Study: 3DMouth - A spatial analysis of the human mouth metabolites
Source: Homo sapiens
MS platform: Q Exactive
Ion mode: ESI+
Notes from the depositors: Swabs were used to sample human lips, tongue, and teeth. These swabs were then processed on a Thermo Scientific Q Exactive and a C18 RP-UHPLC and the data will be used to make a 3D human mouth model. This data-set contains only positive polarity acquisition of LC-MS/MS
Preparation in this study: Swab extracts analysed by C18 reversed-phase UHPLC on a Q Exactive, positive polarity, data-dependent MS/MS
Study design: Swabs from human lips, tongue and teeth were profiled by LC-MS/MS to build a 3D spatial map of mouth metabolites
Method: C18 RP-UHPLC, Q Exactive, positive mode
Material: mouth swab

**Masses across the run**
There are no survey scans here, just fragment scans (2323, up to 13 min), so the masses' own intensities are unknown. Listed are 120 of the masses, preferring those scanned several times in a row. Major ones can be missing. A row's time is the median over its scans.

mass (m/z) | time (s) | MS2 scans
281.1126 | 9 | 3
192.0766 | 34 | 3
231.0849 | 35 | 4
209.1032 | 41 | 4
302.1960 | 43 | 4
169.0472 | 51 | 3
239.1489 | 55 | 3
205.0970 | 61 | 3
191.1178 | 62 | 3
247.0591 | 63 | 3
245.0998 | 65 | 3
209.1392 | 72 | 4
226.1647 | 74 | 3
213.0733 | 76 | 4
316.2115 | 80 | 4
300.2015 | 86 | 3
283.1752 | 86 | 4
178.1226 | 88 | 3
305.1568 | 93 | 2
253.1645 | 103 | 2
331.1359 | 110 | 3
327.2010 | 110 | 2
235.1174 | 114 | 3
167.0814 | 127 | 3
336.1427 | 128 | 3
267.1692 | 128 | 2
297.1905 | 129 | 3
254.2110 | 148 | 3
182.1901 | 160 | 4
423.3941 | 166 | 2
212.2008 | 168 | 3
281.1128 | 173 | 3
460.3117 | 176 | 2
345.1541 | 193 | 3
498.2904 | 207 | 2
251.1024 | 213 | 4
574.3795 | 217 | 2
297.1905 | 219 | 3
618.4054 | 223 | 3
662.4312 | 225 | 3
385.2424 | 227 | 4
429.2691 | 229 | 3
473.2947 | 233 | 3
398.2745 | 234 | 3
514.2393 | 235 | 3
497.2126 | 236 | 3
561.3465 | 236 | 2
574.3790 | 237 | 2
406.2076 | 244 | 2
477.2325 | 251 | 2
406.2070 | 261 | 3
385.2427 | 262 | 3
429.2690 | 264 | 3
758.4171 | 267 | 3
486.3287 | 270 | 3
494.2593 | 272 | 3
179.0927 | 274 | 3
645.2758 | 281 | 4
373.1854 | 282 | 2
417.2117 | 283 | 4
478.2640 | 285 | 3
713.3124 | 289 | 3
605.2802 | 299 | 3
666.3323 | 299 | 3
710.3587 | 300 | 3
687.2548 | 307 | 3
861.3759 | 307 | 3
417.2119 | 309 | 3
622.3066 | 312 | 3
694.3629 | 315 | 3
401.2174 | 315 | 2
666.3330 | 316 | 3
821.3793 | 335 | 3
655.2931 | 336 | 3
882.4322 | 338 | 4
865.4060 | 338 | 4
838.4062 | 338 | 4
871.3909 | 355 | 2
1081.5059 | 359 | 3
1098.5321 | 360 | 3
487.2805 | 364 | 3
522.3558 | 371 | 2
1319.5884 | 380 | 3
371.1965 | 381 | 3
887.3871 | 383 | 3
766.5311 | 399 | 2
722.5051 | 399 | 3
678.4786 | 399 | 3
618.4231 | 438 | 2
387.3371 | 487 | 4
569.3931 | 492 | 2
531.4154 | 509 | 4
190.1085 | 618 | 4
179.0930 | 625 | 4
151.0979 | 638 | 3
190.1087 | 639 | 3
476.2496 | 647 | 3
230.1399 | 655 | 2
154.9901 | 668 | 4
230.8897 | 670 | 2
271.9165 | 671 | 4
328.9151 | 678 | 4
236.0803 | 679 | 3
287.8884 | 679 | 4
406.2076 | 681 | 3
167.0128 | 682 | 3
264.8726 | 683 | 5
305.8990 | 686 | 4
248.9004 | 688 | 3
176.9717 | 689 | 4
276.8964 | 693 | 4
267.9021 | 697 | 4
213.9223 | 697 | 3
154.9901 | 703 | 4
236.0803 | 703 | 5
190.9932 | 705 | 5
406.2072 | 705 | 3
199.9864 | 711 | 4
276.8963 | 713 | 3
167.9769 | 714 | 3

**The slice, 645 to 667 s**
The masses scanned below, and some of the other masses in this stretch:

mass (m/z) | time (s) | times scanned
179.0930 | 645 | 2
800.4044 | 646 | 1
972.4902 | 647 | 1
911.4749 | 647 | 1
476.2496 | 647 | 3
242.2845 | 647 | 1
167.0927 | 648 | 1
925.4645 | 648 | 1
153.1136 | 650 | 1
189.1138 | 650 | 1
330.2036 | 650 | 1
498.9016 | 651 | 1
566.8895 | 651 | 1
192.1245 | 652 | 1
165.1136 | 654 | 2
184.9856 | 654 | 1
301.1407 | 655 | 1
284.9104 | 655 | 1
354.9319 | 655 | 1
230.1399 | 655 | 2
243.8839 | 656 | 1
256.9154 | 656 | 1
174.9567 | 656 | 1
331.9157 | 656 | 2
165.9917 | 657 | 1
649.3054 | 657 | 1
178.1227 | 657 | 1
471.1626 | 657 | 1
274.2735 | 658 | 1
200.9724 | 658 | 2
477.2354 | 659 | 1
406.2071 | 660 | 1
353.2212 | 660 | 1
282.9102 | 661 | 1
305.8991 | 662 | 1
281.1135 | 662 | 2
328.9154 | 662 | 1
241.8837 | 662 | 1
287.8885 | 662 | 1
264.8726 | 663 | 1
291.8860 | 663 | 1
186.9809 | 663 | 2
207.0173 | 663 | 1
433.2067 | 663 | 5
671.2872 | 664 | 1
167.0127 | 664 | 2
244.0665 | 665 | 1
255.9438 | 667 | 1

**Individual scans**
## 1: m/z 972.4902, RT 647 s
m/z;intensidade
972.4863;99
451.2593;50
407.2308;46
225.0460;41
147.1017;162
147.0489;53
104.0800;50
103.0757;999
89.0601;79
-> Small ions: 103.0757 C5H11O2+, 89.0601 C4H9O2+.

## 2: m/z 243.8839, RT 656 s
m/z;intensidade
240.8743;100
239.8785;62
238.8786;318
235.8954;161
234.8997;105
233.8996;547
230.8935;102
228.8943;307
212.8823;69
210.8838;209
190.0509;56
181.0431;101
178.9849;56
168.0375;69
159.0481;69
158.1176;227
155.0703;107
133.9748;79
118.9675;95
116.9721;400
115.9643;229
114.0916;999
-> Reads as inorganic or metal-containing ion.

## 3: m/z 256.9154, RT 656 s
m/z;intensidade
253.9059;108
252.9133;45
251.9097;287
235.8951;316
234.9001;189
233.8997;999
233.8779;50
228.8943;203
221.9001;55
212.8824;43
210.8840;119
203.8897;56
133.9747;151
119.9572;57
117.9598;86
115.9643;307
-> Reads as inorganic or metal-containing ion.

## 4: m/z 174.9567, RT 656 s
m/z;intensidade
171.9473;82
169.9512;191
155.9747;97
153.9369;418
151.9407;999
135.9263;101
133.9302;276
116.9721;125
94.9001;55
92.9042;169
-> Reads as inorganic or metal-containing ion.

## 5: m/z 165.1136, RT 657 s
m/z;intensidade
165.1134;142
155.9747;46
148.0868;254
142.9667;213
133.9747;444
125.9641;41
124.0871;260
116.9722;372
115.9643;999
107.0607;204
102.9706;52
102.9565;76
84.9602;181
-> Ion formula C8H13N4+; adduct and structure open. This scan alone may not settle the call. Much of the strong signal is not assigned to this ion.

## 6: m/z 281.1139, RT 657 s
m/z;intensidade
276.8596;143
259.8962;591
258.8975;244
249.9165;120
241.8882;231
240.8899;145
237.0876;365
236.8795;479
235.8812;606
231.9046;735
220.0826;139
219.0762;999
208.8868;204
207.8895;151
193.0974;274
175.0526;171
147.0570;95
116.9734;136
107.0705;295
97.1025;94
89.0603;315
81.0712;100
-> Small ions: 107.0705 C4H11O3+, 89.0603 C4H9O2+.

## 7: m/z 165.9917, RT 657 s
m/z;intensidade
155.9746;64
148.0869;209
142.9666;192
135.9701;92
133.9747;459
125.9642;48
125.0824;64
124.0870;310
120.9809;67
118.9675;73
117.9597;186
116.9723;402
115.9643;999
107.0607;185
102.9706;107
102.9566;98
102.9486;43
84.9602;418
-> Reads as inorganic or metal-containing ion.

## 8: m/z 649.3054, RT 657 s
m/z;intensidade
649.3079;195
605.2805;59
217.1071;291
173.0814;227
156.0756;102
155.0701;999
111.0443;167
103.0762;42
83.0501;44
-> Ion formula probably C30H49O15+.
Peaks: 83.0501 C5H7O+ | 103.0762 C5H11O2+ | 111.0443 C6H7O2+ | 173.0814 C8H13O4+ | 217.1071 C10H17O5+ | 605.2805 C28H45O14+ loss of C2H4O | 649.3079 C30H49O15+ precursor
Ranked candidates for C30H48O15 [M+H]+: 22% O=C1CCCCC(=O)OCCOCCOC(=O)CCCCC(=O)OCCOCCOC(=O)CCCCC(=O)OCCOCCO1 (in silico) | 78% other

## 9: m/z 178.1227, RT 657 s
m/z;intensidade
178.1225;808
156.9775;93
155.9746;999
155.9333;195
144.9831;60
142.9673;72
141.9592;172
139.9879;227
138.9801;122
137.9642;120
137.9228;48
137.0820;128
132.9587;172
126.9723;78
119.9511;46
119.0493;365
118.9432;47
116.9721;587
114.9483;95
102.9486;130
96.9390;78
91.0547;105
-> Reads as inorganic or metal-containing ion.

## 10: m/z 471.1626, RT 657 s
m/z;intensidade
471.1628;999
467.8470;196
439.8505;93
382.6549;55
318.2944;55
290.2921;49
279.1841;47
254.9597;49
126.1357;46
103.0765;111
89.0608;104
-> Ion formula probably C20H32KO10+. This ion alone may not settle the call.

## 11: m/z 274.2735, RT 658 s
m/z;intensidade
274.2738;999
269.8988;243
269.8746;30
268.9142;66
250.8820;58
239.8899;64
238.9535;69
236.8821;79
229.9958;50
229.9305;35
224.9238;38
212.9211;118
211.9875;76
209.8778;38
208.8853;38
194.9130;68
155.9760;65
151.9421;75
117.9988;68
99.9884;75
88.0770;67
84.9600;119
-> Reads as inorganic or metal-containing ion.

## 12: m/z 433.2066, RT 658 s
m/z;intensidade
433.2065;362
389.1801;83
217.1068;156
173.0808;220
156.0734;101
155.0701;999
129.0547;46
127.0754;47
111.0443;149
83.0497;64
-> Tentatively 1,4,7,14,17,20-hexaoxacyclohexacosane-8,13,21,26-tetrone, O=C1CCCCC(=O)OCCOCCOC(=O)CCCCC(=O)OCCOCCO1 (C20H32O10, [M+H]+). Likely class: Carboxylic acids and derivatives.
Peaks: 83.0497 C5H7O+ | 111.0443 C6H7O2+ | 127.0754 C7H11O2+ | 129.0547 C6H9O3+ | 173.0808 C8H13O4+ | 217.1068 C10H17O5+ | 389.1801 C18H29O9+ loss of C2H4O | 433.2065 C20H33O10+ precursor
Ranked candidates for C20H32O10 [M+H]+: 67% 1,4,7,14,17,20-hexaoxacyclohexacosane-8,13,21,26-tetrone, O=C1CCCCC(=O)OCCOCCOC(=O)CCCCC(=O)OCCOCCO1 | 33% other

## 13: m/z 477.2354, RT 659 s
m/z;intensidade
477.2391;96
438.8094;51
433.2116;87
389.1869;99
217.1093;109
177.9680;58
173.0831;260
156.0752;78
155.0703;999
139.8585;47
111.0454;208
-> Ion formula probably C22H37O11+. This ion alone may not settle the call.

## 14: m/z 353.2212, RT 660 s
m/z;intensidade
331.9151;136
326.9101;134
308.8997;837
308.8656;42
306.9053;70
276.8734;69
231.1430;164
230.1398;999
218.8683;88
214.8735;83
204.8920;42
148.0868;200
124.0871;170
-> Likely magnesium adduct ion: MgC13H35N3O4S+.

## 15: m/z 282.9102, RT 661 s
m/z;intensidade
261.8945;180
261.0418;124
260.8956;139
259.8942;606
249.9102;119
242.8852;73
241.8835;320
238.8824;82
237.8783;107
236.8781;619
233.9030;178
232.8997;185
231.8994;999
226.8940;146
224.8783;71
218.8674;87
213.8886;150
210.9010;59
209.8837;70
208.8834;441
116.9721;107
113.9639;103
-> Reads as inorganic or metal-containing ion.

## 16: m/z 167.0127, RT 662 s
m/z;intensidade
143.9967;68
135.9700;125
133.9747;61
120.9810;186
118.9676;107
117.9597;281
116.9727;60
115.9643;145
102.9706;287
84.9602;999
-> Reads as inorganic or metal-containing ion.

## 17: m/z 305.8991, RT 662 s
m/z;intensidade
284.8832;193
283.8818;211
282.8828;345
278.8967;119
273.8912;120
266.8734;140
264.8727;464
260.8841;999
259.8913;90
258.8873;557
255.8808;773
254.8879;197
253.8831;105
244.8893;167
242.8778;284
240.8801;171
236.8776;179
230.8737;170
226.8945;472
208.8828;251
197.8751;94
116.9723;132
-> Reads as inorganic or metal-containing ion.

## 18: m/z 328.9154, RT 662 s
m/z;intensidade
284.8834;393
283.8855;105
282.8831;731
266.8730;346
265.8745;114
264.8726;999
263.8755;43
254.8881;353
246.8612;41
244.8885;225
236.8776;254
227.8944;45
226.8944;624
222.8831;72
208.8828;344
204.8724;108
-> Reads as inorganic or metal-containing ion.

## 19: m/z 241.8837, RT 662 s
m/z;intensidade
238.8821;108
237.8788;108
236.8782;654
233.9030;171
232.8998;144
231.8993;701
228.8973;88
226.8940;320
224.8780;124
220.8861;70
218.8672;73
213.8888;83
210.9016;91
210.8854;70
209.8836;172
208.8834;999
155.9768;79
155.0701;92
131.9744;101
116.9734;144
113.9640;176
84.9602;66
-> Reads as inorganic or metal-containing ion.

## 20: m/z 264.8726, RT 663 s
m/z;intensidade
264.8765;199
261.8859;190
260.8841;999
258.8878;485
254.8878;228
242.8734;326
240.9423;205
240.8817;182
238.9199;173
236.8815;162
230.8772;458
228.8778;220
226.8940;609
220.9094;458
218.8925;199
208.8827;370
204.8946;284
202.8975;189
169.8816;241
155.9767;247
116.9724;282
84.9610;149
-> Reads as inorganic or metal-containing ion.

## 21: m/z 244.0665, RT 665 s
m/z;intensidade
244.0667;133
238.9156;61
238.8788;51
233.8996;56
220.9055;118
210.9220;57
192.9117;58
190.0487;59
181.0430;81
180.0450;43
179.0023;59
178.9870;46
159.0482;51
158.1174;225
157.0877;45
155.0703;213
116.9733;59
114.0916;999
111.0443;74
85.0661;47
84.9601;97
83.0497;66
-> No annotation.

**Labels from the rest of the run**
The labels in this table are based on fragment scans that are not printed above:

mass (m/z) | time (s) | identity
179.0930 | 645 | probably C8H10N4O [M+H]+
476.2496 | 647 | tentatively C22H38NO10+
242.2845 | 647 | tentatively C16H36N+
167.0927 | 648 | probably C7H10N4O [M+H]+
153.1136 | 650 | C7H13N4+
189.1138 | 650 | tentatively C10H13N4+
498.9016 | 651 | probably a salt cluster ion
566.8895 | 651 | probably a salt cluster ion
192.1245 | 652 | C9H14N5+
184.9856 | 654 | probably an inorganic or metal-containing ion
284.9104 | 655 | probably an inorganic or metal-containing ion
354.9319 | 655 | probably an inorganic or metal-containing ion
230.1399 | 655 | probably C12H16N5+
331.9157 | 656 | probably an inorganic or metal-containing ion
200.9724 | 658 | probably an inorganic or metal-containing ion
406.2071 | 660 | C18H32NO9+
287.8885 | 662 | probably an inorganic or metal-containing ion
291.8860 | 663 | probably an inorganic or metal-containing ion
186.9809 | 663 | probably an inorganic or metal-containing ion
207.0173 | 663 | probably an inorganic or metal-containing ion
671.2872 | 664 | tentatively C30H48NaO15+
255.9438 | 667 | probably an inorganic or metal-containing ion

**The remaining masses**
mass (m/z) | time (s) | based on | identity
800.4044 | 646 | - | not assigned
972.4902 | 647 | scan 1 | not assigned
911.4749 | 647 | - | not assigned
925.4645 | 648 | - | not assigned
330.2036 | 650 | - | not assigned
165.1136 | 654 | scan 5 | probably C8H13N4+ (the spectrum may be mixed)
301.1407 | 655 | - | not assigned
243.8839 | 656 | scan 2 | probably an inorganic or metal-containing ion
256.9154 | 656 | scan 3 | probably an inorganic or metal-containing ion
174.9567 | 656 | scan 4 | probably an inorganic or metal-containing ion
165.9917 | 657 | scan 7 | probably an inorganic or metal-containing ion
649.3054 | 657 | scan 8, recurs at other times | tentatively C30H49O15+ (perhaps background, or a peak's tail)
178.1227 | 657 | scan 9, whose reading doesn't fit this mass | not assigned
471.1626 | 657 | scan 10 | tentatively C20H32KO10+
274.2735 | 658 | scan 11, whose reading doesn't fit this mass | not assigned
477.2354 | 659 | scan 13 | tentatively C22H37O11+
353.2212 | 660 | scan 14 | probably a magnesium adduct ion
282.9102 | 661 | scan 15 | probably an inorganic or metal-containing ion
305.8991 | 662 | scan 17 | probably an inorganic or metal-containing ion
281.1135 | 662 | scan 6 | not assigned
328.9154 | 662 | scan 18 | probably an inorganic or metal-containing ion
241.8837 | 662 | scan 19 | probably an inorganic or metal-containing ion
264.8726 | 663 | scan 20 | probably an inorganic or metal-containing ion
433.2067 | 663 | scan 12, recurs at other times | tentatively 1,4,7,14,17,20-hexaoxacyclohexacosane-8,13,21,26-tetrone, C20H32O10 [M+H]+, usually a lab contaminant (perhaps background, or a peak's tail)
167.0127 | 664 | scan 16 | probably an inorganic or metal-containing ion
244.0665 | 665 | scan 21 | not assigned